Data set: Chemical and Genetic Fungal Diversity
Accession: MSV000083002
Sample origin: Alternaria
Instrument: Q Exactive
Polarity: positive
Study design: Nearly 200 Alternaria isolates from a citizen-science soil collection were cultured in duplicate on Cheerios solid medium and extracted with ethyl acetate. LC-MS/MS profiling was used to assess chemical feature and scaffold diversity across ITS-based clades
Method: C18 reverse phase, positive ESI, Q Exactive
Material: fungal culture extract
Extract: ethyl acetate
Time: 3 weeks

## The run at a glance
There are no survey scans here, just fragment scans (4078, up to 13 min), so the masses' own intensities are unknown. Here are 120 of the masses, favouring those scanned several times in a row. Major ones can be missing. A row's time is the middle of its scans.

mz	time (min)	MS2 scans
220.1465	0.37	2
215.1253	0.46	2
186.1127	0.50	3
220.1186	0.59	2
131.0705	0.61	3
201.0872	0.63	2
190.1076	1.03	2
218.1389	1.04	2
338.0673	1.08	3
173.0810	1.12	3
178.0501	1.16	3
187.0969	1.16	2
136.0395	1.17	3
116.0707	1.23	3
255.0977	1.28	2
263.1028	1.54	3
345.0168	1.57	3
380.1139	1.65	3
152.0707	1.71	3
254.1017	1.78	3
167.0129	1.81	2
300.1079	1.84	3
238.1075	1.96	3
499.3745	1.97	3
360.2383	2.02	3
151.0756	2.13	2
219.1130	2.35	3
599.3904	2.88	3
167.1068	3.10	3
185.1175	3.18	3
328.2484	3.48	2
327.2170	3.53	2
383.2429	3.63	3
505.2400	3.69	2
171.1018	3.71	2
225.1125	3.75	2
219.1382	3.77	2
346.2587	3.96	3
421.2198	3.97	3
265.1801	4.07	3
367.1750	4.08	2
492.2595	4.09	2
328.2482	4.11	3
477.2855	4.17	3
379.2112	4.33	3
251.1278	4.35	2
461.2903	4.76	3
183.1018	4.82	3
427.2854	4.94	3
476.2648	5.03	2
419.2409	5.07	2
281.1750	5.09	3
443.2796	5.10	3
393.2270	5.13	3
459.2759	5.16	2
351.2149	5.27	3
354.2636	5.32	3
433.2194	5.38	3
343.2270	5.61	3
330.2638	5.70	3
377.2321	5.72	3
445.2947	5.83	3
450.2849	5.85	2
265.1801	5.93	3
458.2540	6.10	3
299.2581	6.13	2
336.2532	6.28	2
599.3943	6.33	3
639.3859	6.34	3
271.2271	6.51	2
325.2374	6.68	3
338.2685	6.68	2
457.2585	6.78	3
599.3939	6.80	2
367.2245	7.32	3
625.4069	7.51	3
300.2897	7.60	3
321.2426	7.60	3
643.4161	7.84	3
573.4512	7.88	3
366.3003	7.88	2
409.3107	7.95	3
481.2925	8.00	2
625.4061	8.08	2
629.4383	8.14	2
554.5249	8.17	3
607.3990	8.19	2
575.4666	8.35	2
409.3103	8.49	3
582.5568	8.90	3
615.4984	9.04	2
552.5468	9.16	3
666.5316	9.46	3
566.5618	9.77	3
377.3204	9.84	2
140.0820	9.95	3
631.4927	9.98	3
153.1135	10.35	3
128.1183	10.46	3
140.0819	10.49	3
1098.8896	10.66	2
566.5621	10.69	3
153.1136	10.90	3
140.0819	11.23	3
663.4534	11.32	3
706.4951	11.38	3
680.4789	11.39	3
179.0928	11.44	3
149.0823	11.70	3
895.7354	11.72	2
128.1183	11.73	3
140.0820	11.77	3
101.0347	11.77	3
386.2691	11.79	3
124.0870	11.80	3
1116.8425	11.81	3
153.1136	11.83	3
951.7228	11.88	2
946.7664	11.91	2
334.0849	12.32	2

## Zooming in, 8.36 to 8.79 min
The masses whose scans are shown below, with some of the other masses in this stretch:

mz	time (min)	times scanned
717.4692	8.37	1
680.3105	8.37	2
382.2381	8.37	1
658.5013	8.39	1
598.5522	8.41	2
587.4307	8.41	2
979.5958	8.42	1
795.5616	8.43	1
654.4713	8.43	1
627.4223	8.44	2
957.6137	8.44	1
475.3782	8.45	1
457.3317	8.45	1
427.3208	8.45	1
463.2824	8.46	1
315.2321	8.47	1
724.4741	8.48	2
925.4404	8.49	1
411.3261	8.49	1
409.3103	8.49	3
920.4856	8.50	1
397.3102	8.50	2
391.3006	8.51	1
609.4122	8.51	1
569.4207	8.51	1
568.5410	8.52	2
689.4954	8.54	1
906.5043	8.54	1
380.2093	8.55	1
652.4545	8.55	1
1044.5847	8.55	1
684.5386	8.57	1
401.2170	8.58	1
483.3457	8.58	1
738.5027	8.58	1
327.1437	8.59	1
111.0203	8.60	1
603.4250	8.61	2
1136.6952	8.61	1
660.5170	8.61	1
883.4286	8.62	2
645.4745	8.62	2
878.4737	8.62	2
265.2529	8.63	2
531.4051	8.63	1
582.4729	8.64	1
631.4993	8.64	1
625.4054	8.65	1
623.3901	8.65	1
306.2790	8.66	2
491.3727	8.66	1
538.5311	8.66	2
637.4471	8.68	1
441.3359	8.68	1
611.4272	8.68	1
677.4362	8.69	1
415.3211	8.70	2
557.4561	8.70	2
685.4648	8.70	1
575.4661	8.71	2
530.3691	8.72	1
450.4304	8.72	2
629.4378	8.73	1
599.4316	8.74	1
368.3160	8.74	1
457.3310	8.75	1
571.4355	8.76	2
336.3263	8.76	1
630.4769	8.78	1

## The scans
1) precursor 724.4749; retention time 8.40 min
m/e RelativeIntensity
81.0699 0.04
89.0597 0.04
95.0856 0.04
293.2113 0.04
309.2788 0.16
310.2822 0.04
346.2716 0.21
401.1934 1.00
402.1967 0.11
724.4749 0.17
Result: Formula candidates: C36H71NO11P+, score 0.26.

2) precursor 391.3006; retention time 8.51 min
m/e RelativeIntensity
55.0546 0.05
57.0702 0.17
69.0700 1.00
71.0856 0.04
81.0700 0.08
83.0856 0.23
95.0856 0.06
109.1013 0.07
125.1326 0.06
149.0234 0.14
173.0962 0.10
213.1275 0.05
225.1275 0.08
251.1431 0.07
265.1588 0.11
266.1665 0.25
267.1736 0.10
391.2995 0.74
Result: Ion formula probably C28H39O+. Another ion of the same compound would help confirm this. Estimated probability 0.50.
Assigned peaks: 391.2995: C28H39O+ (precursor) | 267.1736: C19H23O+ | 266.1665: C19H22O+• | 265.1588: C19H21O+ | 251.1431: C18H19O+ | 225.1275: C16H17O+ | 213.1275: C15H17O+ | 173.0962: C12H13O+ | 125.1326: C9H17+ | 109.1013: C8H13+ | 95.0856: C7H11+ | 83.0856: C6H11+ | 81.0700: C6H9+ | 71.0856: C5H11+ | 69.0700: C5H9+ | 57.0702: C4H9+ | 55.0546: C4H7+

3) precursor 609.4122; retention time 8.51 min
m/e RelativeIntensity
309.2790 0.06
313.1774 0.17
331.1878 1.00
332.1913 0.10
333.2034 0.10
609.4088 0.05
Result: Ion formula probably C36H58NaO6+. Estimated probability 0.51.
Assigned peaks: 609.4088: C36H58NaO6+ (precursor) | 333.2034: C18H30NaO4+ | 331.1878: C18H28NaO4+ | 313.1774: C18H26NaO3+ | 309.2790: C20H37O2+

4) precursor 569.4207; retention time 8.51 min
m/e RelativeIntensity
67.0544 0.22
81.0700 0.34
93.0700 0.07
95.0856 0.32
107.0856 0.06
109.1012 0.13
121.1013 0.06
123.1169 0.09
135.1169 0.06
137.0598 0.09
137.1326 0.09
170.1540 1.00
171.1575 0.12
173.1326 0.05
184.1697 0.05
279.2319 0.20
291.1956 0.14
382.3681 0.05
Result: Ion formula probably C36H57O5+. Another ion of the same compound would help confirm this. Estimated probability 0.77.
Assigned peaks: 291.1956: C18H27O3+ | 279.2319: C18H31O2+ | 173.1326: C13H17+ | 137.1326: C10H17+ | 137.0598: C8H9O2+ | 135.1169: C10H15+ | 123.1169: C9H15+ | 109.1012: C8H13+ | 107.0856: C8H11+ | 95.0856: C7H11+ | 93.0700: C7H9+ | 81.0700: C6H9+ | 67.0544: C5H7+

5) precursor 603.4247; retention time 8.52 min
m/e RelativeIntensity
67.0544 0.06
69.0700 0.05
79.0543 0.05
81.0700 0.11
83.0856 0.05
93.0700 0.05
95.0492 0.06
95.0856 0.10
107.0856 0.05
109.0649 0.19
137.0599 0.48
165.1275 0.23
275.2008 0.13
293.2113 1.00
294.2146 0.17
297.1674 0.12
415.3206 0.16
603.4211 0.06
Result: Ion formula probably C36H59O7+. Estimated probability 0.77.
Assigned peaks: 603.4211: C36H59O7+ (precursor) | 415.3206: C27H43O3+ | 293.2113: C18H29O3+ | 275.2008: C18H27O2+ | 165.1275: C11H17O+ | 137.0599: C8H9O2+ | 109.0649: C7H9O+ | 107.0856: C8H11+ | 95.0856: C7H11+ | 95.0492: C6H7O+ | 93.0700: C7H9+ | 83.0856: C6H11+ | 81.0700: C6H9+ | 79.0543: C6H7+ | 69.0700: C5H9+ | 67.0544: C5H7+

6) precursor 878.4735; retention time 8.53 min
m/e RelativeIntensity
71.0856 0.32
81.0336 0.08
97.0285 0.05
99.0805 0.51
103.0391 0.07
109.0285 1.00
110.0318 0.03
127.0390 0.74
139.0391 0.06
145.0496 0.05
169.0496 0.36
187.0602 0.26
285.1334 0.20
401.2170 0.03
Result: Ion C42H72NO18+, likely [M+NH4]+ of C42H68O18; structure open. Estimated probability 0.83.
Assigned peaks: 285.1334: C14H21O6+ | 187.0602: C8H11O5+ | 169.0496: C8H9O4+ | 145.0496: C6H9O4+ | 139.0391: C7H7O3+ | 127.0390: C6H7O3+ | 109.0285: C6H5O2+ | 103.0391: C4H7O3+ | 99.0805: C6H11O+ | 97.0285: C5H5O2+ | 81.0336: C5H5O+ | 71.0856: C5H11+

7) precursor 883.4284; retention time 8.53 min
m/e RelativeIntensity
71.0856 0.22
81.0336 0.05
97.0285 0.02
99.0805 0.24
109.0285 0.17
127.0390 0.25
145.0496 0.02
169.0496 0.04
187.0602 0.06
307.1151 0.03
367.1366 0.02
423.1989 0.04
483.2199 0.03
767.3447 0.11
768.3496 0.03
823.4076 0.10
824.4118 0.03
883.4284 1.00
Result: Appears at about the same time as scan 6, and the two masses fit one molecule, C42H68O18, as [M+NH4]+ there and [M+Na]+ here. So this ion is probably C42H68NaO18+.
Assigned peaks: 883.4284: C42H68NaO18+ (precursor) | 823.4076: C40H64NaO16+ (C2H4O2 lost) | 767.3447: C36H56NaO16+ | 483.2199: C22H36NaO10+ | 423.1989: C20H32NaO8+ | 367.1366: C16H24NaO8+ | 307.1151: C14H20NaO6+ | 187.0602: C8H11O5+ | 169.0496: C8H9O4+ | 145.0496: C6H9O4+ | 127.0390: C6H7O3+ | 109.0285: C6H5O2+ | 99.0805: C6H11O+ | 97.0285: C5H5O2+ | 81.0336: C5H5O+ | 71.0856: C5H11+

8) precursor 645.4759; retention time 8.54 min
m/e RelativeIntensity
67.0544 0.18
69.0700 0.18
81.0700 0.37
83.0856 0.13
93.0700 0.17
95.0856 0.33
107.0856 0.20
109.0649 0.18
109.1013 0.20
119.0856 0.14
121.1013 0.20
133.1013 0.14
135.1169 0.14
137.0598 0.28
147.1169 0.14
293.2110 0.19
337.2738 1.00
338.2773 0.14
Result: Ion formula probably C39H65O7+. Estimated probability 0.63.
Assigned peaks: 337.2738: C21H37O3+ | 293.2110: C18H29O3+ | 147.1169: C11H15+ | 137.0598: C8H9O2+ | 135.1169: C10H15+ | 119.0856: C9H11+ | 109.1013: C8H13+ | 109.0649: C7H9O+ | 107.0856: C8H11+ | 95.0856: C7H11+ | 93.0700: C7H9+ | 83.0856: C6H11+ | 81.0700: C6H9+ | 69.0700: C5H9+ | 67.0544: C5H7+

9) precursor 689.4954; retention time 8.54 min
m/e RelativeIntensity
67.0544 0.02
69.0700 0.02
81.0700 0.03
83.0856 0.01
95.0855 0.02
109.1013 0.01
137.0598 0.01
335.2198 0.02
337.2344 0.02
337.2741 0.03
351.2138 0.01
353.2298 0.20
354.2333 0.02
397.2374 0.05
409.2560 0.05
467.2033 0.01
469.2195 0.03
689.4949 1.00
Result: Ion formula probably C39H70NaO8+. Another ion of the same compound would help confirm this. Estimated probability 0.62.
Assigned peaks: 689.4949: C39H70NaO8+ (precursor) | 409.2560: C21H38NaO6+ | 353.2298: C18H34NaO5+ | 351.2138: C18H32NaO5+ | 337.2741: C21H37O3+ | 337.2344: C18H34NaO4+ | 335.2198: C18H32NaO4+ | 137.0598: C8H9O2+ | 109.1013: C8H13+ | 95.0855: C7H11+ | 83.0856: C6H11+ | 81.0700: C6H9+ | 69.0700: C5H9+ | 67.0544: C5H7+

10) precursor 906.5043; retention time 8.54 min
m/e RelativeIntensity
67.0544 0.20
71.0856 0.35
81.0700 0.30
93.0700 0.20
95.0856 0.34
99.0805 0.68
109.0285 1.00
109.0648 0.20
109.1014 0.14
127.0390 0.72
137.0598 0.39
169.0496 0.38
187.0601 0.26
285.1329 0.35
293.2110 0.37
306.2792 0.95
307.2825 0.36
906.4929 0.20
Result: Ion formula probably C44H76NO18+. This scan alone may not settle the call. Estimated probability 0.72.
Assigned peaks: 306.2792: C20H36NO+ | 293.2110: C18H29O3+ | 285.1329: C14H21O6+ | 187.0601: C8H11O5+ | 169.0496: C8H9O4+ | 137.0598: C8H9O2+ | 127.0390: C6H7O3+ | 109.1014: C8H13+ | 109.0648: C7H9O+ | 109.0285: C6H5O2+ | 99.0805: C6H11O+ | 95.0856: C7H11+ | 93.0700: C7H9+ | 81.0700: C6H9+ | 71.0856: C5H11+ | 67.0544: C5H7+

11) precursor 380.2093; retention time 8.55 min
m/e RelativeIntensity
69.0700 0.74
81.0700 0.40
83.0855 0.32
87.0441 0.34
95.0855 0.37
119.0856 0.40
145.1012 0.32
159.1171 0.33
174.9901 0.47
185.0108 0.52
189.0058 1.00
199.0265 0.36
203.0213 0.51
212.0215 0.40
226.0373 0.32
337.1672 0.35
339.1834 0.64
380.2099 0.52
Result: Small ions: 159.1171 C12H15+, 145.1012 C11H13+, 119.0856 C9H11+, 95.0855 C7H11+, 87.0441 C4H7O2+, 83.0855 C6H11+, 81.0700 C6H9+, 69.0700 C5H9+.

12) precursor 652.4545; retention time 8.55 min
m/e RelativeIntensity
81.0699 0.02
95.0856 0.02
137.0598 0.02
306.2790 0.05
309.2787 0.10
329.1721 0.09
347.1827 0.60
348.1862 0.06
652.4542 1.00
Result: Best formula C33H66NO9P as [M+H]+; not identified further.
Assigned peaks: 652.4542: C33H67NO9P+ (precursor) | 347.1827: C13H32O8P+ | 329.1721: C13H30O7P+ | 309.2787: C20H37O2+ | 306.2790: C20H36NO+

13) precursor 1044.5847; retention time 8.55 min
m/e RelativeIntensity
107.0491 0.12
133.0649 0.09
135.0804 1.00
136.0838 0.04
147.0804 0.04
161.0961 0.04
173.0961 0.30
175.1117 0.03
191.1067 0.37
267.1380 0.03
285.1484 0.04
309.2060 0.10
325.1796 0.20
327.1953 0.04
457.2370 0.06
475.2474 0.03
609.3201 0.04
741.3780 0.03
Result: Ion C63H82NO12+, likely [M+NH4]+ of C63H78O12; structure open. Estimated probability 0.77.
Assigned peaks: 457.2370: C30H33O4+ | 325.1796: C21H25O3+ | 309.2060: C18H29O4+ | 191.1067: C12H15O2+ | 173.0961: C12H13O+ | 147.0804: C10H11O+ | 135.0804: C9H11O+ | 133.0649: C9H9O+ | 107.0491: C7H7O+

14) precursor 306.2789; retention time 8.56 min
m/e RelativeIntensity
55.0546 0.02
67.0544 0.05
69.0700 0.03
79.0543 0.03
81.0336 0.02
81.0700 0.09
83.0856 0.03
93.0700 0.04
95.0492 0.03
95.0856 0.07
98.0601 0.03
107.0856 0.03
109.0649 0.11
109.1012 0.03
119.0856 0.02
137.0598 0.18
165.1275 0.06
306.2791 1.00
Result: The ion is C20H36NO+. This scan alone may not settle the call. Estimated probability 0.97.
Assigned peaks: 306.2791: C20H36NO+ (precursor) | 165.1275: C11H17O+ | 119.0856: C9H11+ | 109.1012: C8H13+ | 109.0649: C7H9O+ | 107.0856: C8H11+ | 98.0601: C5H8NO+ | 95.0856: C7H11+ | 95.0492: C6H7O+ | 93.0700: C7H9+ | 83.0856: C6H11+ | 81.0700: C6H9+ | 81.0336: C5H5O+ | 79.0543: C6H7+ | 69.0700: C5H9+ | 67.0544: C5H7+ | 55.0546: C4H7+

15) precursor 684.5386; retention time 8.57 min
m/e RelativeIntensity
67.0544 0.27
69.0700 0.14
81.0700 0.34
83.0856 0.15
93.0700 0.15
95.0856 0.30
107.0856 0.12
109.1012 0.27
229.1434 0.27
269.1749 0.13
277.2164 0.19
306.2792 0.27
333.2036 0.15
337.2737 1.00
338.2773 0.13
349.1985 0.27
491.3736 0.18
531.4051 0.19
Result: Ion formula probably C39H74NO8+. This scan alone may not settle the call. Estimated probability 0.65.
Assigned peaks: 337.2737: C21H37O3+ | 306.2792: C20H36NO+ | 277.2164: C18H29O2+ | 269.1749: C15H25O4+ | 229.1434: C12H21O4+ | 109.1012: C8H13+ | 107.0856: C8H11+ | 95.0856: C7H11+ | 93.0700: C7H9+ | 83.0856: C6H11+ | 81.0700: C6H9+ | 69.0700: C5H9+ | 67.0544: C5H7+

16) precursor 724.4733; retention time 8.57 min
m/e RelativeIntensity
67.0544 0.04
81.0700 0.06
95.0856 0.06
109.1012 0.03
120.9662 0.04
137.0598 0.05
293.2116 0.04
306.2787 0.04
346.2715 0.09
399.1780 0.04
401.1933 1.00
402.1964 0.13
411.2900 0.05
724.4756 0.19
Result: Small ions: 137.0598 C8H9O2+, 95.0856 C7H11+, 81.0700 C6H9+.

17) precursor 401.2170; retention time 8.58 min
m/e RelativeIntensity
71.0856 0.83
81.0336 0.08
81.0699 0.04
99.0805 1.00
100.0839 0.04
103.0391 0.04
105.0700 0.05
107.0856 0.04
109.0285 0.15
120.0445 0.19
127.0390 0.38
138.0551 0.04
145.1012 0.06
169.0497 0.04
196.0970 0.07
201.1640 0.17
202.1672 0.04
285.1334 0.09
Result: Ion C20H33O8+, likely [M+H]+ of C20H32O8; structure open. Estimated probability 0.74.
Assigned peaks: 285.1334: C14H21O6+ | 201.1640: C15H21+ | 145.1012: C11H13+ | 127.0390: C6H7O3+ | 109.0285: C6H5O2+ | 107.0856: C8H11+ | 105.0700: C8H9+ | 99.0805: C6H11O+ | 81.0699: C6H9+ | 81.0336: C5H5O+ | 71.0856: C5H11+

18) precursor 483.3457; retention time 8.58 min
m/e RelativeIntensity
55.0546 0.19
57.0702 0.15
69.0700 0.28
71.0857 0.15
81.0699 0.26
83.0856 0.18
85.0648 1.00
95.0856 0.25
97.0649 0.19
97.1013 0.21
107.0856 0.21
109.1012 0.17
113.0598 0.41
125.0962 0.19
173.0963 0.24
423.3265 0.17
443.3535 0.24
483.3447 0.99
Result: Small ions: 125.0962 C8H13O+, 113.0598 C6H9O2+, 109.1012 C8H13+, 107.0856 C8H11+, 97.1013 C7H13+, 97.0649 C6H9O+, 95.0856 C7H11+, 85.0648 C5H9O+, 83.0856 C6H11+, 81.0699 C6H9+, 71.0857 C5H11+, 69.0700 C5H9+, 57.0702 C4H9+, 55.0546 C4H7+. Formula candidates: C31H47O4+, score 0.49.

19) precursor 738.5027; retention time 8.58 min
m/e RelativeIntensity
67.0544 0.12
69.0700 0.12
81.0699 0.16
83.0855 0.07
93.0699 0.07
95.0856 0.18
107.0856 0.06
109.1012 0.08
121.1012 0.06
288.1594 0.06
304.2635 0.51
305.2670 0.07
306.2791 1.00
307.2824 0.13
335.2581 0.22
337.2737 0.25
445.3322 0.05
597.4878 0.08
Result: A weak lead: PE 34:2, C39H74NO8P, [M+Na]+. Another ion of the same compound would help confirm this. Estimated probability 0.64.
Assigned peaks: 445.3322: C28H45O4+ | 337.2737: C21H37O3+ | 335.2581: C21H35O3+ | 306.2791: C20H36NO+ | 304.2635: C20H34NO+ | 288.1594: C17H22NO3+ | 109.1012: C8H13+ | 107.0856: C8H11+ | 95.0856: C7H11+ | 93.0699: C7H9+ | 83.0855: C6H11+ | 81.0699: C6H9+ | 69.0700: C5H9+ | 67.0544: C5H7+

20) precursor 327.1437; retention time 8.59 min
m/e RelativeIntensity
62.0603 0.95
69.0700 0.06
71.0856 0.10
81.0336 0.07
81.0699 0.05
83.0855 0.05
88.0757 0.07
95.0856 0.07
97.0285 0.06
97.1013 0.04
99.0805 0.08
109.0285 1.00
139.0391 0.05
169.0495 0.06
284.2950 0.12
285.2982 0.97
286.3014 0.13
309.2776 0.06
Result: Ion formula probably C16H23O7+. This scan alone may not settle the call. Some main peaks are unassigned, so the spectrum may be mixed.

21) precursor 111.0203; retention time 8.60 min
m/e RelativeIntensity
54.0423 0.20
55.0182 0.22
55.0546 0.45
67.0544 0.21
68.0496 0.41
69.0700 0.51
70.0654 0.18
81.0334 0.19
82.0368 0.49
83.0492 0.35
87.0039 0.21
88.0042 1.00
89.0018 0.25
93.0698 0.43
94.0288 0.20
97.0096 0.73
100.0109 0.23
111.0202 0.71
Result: Small ions: 55.0182 C3H3O+.

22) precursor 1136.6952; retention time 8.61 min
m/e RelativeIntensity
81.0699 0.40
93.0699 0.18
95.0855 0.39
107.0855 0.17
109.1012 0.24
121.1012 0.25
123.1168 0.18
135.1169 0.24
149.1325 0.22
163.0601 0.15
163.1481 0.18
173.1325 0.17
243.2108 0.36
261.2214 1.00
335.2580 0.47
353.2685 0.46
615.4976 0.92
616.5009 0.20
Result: Ion formula probably C59H94N9O13+. Another ion of the same compound would help confirm this. Estimated probability 0.57.
Assigned peaks: 353.2685: C21H37O4+ | 335.2580: C21H35O3+ | 261.2214: C18H29O+ | 243.2108: C18H27+ | 173.1325: C13H17+ | 163.1481: C12H19+ | 163.0601: C6H11O5+ | 149.1325: C11H17+ | 135.1169: C10H15+ | 123.1168: C9H15+ | 109.1012: C8H13+ | 107.0855: C8H11+ | 95.0855: C7H11+ | 93.0699: C7H9+ | 81.0699: C6H9+

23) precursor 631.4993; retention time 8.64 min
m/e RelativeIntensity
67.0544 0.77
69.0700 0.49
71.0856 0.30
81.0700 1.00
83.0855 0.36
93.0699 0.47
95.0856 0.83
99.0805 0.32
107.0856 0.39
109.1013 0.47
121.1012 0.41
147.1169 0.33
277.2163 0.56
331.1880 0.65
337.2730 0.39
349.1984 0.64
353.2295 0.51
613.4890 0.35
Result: Mass differences fit H2O to 613.4890. Small ions: 147.1169 C11H15+, 109.1013 C8H13+, 107.0856 C8H11+, 99.0805 C6H11O+, 95.0856 C7H11+, 93.0699 C7H9+, 83.0855 C6H11+, 81.0700 C6H9+, 71.0856 C5H11+, 69.0700 C5H9+, 67.0544 C5H7+. Formula candidates: C33H67N4O7+, score 0.17.

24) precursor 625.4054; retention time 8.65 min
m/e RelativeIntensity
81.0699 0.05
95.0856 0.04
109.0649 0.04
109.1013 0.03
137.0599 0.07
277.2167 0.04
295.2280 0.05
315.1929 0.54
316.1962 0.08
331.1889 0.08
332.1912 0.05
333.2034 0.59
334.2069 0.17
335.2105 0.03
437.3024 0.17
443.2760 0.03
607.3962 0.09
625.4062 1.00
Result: Ion formula probably C36H58NaO7+. Another ion of the same compound would help confirm this. Estimated probability 0.56.
Assigned peaks: 625.4062: C36H58NaO7+ (precursor) | 607.3962: C36H56NaO6+ (H2O lost) | 443.2760: C25H40NaO5+ | 437.3024: C27H42NaO3+ | 333.2034: C18H30NaO4+ | 331.1889: C18H28NaO4+ | 315.1929: C18H28NaO3+ | 295.2280: C18H31O3+ | 277.2167: C18H29O2+ | 137.0599: C8H9O2+ | 109.1013: C8H13+ | 109.0649: C7H9O+ | 95.0856: C7H11+ | 81.0699: C6H9+

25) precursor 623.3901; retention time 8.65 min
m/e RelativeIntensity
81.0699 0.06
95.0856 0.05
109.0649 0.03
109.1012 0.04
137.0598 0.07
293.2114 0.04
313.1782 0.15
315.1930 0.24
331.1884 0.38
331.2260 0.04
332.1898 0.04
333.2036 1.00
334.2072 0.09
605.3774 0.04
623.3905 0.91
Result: Small ions: 137.0598 C8H9O2+, 95.0856 C7H11+, 81.0699 C6H9+.

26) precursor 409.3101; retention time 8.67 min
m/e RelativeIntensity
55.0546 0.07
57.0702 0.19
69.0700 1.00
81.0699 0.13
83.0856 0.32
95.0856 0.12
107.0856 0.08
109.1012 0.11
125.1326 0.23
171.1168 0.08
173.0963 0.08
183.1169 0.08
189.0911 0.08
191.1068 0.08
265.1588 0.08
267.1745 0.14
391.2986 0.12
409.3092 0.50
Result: The ion is C28H41O2+. Possibly formed in the source. Estimated probability 0.97.
Assigned peaks: 409.3092: C28H41O2+ (precursor) | 391.2986: C28H39O+ (H2O lost) | 267.1745: C19H23O+ | 265.1588: C19H21O+ | 191.1068: C12H15O2+ | 189.0911: C12H13O2+ | 183.1169: C14H15+ | 173.0963: C12H13O+ | 171.1168: C13H15+ | 125.1326: C9H17+ | 109.1012: C8H13+ | 107.0856: C8H11+ | 95.0856: C7H11+ | 83.0856: C6H11+ | 81.0699: C6H9+ | 69.0700: C5H9+ | 57.0702: C4H9+ | 55.0546: C4H7+

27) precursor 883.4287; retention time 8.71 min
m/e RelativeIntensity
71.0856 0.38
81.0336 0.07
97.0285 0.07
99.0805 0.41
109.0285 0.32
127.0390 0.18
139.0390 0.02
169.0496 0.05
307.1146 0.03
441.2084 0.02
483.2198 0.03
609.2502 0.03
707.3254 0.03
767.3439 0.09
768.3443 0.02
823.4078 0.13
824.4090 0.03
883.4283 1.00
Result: Comes out with scan 6, and together they fit one molecule, C42H68O18, as [M+NH4]+ there and [M+Na]+ here. The ion is then C42H68NaO18+.
Assigned peaks: 883.4283: C42H68NaO18+ (precursor) | 823.4078: C40H64NaO16+ (C2H4O2 lost) | 767.3439: C36H56NaO16+ | 707.3254: C34H52NaO14+ | 609.2502: C28H42NaO13+ | 483.2198: C22H36NaO10+ | 441.2084: C20H34NaO9+ | 307.1146: C14H20NaO6+ | 169.0496: C8H9O4+ | 139.0390: C7H7O3+ | 127.0390: C6H7O3+ | 109.0285: C6H5O2+ | 99.0805: C6H11O+ | 97.0285: C5H5O2+ | 81.0336: C5H5O+ | 71.0856: C5H11+

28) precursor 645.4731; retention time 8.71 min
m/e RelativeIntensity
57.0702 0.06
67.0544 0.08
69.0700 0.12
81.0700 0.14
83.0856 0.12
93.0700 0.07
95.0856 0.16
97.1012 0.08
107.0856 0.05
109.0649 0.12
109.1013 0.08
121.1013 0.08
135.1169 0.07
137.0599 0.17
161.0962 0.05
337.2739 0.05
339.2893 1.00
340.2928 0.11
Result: Formula candidates: C39H65O7+, score 0.85. The first would be C39H64O7 as [M+H]+. If C39H65O7+: assigned product ions: 339.2893 C21H39O3+, 337.2739 C21H37O3+, 161.0962 C11H13O+, 137.0599 C8H9O2+, 135.1169 C10H15+, 109.1013 C8H13+, 109.0649 C7H9O+, 107.0856 C8H11+, 97.1012 C7H13+, 95.0856 C7H11+, 93.0700 C7H9+, 83.0856 C6H11+, 81.0700 C6H9+, 69.0700 C5H9+, 67.0544 C5H7+, 57.0702 C4H9+.

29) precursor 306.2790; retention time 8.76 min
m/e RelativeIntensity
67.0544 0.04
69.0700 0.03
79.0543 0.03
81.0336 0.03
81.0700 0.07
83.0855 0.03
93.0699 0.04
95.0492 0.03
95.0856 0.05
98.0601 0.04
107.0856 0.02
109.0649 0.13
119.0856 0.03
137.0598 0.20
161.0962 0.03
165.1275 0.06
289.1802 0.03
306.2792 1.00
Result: The ion is C20H36NO+. Another ion of the same compound would help confirm this. Estimated probability 0.95.
Assigned peaks: 306.2792: C20H36NO+ (precursor) | 165.1275: C11H17O+ | 161.0962: C11H13O+ | 119.0856: C9H11+ | 109.0649: C7H9O+ | 107.0856: C8H11+ | 98.0601: C5H8NO+ | 95.0856: C7H11+ | 95.0492: C6H7O+ | 93.0699: C7H9+ | 83.0855: C6H11+ | 81.0700: C6H9+ | 81.0336: C5H5O+ | 79.0543: C6H7+ | 69.0700: C5H9+ | 67.0544: C5H7+

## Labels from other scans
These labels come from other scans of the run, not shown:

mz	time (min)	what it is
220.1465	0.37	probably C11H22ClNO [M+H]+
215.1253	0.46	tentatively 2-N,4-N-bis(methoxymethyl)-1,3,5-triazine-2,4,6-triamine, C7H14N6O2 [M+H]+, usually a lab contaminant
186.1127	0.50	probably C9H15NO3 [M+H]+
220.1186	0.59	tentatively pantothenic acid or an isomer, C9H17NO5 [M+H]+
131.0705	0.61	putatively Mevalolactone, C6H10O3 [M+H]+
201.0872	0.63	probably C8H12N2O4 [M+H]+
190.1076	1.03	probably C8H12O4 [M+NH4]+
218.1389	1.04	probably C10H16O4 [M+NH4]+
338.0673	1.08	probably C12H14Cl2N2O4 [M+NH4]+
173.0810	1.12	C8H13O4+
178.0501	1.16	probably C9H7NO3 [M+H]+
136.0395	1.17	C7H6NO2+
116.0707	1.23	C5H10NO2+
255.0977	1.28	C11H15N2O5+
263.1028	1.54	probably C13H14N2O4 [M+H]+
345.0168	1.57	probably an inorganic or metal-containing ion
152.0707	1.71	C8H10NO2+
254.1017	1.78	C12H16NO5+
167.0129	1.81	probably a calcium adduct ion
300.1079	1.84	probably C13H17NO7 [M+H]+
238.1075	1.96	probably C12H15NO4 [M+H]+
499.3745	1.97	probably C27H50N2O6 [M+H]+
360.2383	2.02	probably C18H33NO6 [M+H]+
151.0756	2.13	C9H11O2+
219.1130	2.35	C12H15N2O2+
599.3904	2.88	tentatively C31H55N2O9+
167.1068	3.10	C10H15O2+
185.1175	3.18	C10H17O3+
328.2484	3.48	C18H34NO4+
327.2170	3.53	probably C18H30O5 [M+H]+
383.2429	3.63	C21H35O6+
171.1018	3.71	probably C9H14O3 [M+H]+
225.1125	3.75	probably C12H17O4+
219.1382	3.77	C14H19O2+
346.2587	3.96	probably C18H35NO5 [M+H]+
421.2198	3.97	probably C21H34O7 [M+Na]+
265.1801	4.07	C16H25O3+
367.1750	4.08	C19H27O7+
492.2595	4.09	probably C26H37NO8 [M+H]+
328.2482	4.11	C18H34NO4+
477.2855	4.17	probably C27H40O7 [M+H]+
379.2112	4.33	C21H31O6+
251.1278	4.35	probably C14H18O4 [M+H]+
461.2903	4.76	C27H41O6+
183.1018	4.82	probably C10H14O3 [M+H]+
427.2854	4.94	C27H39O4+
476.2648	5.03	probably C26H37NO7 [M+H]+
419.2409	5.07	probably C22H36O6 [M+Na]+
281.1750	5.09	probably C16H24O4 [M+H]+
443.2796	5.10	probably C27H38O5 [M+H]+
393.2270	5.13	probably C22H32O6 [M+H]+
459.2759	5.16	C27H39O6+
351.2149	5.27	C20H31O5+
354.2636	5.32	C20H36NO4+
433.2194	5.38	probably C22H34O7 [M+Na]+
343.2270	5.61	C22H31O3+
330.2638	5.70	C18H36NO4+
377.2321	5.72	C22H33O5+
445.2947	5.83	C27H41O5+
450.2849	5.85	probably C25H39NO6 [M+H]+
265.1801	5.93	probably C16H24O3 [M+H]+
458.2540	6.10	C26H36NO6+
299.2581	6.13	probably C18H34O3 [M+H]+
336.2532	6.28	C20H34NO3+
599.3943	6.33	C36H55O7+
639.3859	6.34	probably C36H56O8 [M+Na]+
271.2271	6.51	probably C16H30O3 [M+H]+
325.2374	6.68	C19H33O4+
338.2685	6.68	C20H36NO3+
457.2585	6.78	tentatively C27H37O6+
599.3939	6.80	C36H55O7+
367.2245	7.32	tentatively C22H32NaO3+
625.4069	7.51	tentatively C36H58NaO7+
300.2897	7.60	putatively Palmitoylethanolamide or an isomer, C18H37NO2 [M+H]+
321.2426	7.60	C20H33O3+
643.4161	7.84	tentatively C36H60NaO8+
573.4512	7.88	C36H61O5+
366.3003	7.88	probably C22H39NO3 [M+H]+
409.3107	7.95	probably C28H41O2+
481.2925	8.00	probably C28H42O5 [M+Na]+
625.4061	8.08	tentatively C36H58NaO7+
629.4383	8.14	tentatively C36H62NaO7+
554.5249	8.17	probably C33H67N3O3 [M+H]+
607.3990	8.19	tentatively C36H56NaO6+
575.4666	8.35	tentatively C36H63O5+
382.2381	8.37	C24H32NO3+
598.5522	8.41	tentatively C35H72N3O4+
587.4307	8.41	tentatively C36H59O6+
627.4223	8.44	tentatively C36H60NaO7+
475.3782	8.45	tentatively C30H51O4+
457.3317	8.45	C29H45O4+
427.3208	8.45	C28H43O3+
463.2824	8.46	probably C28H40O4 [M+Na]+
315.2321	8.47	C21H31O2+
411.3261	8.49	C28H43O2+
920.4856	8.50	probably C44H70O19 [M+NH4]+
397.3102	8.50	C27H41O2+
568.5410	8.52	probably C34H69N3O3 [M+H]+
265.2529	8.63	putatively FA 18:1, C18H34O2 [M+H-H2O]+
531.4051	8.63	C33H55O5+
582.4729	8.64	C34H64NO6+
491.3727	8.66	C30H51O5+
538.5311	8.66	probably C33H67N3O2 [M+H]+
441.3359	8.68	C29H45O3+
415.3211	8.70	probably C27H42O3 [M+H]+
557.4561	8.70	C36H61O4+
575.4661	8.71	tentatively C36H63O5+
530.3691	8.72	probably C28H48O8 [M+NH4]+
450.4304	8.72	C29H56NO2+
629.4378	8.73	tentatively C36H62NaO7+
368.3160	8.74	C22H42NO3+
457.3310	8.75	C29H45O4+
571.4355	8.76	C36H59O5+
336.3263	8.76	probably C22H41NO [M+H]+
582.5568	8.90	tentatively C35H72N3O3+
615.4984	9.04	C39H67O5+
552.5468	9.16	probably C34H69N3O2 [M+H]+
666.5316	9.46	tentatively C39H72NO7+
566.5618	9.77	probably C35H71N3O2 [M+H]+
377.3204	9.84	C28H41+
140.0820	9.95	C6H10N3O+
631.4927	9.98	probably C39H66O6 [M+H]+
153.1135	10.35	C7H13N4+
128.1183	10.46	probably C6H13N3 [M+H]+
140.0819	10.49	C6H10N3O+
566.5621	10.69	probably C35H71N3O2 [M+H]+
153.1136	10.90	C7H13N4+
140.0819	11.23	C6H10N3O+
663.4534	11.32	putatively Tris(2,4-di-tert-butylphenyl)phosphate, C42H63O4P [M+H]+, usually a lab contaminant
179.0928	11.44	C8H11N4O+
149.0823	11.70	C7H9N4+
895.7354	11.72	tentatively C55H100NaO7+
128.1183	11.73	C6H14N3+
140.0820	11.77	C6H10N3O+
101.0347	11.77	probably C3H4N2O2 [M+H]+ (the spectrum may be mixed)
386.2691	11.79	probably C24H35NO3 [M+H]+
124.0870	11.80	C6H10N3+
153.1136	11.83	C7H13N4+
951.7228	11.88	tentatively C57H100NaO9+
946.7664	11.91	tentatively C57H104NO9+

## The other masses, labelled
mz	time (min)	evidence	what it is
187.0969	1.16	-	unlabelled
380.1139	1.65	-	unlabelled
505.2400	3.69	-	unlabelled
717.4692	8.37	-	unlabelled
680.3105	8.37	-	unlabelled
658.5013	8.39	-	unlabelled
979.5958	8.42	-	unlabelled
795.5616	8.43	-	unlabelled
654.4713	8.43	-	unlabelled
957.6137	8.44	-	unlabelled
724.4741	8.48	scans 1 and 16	unlabelled
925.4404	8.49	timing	probably [M+Na]+ of the molecule that gives 920.4856 (C44H70O19)
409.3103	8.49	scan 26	C28H41O2+
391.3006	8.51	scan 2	tentatively C28H39O+
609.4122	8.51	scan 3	tentatively C36H58NaO6+
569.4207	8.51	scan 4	tentatively C36H57O5+
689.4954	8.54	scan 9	tentatively C39H70NaO8+
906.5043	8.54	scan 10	tentatively C44H76NO18+
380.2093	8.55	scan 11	unlabelled
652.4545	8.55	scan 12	probably C33H66NO9P [M+H]+
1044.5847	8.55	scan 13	probably C63H78O12 [M+NH4]+
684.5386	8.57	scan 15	tentatively C39H74NO8+
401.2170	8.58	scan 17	probably C20H32O8 [M+H]+
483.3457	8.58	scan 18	unlabelled
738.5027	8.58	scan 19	tentatively PE 34:2, C39H74NO8P [M+Na]+
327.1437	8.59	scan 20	tentatively C16H23O7+ (the spectrum may be mixed)
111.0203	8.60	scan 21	unlabelled
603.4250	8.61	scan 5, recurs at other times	tentatively C36H59O7+ (perhaps background, or a peak's tail)
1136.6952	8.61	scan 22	tentatively C59H94N9O13+
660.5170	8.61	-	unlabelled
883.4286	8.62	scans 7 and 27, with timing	probably [M+Na]+ of the molecule that gives 878.4737 (C42H68O18)
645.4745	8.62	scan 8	tentatively C39H65O7+
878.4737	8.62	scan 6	probably C42H68O18 [M+NH4]+
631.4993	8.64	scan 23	unlabelled
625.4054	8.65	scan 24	tentatively C36H58NaO7+
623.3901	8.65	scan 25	unlabelled
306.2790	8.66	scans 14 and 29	probably C20H36NO+
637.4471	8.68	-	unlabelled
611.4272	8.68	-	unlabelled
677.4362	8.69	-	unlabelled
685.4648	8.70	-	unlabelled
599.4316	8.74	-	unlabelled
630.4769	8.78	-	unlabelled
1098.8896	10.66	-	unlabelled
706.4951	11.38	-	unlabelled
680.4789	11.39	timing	probably [M+NH4]+ of the molecule that gives 663.4534 (putatively Tris(2,4-di-tert-butylphenyl)phosphate), usually a lab contaminant
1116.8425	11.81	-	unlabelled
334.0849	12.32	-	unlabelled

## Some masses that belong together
- At 8.50 min, 2 masses probably come from one molecule, C44H70O19: 920.4856 [M+NH4]+ and 925.4404 [M+Na]+.
- At 8.62 min, 2 masses probably come from one molecule, C42H68O18: 878.4737 [M+NH4]+ and 883.4286 [M+Na]+.
- At 11.32 min, 2 masses probably come from one molecule, putatively Tris(2,4-di-tert-butylphenyl)phosphate (C42H63O4P), usually a lab contaminant: 663.4534 [M+H]+ and 680.4789 [M+NH4]+.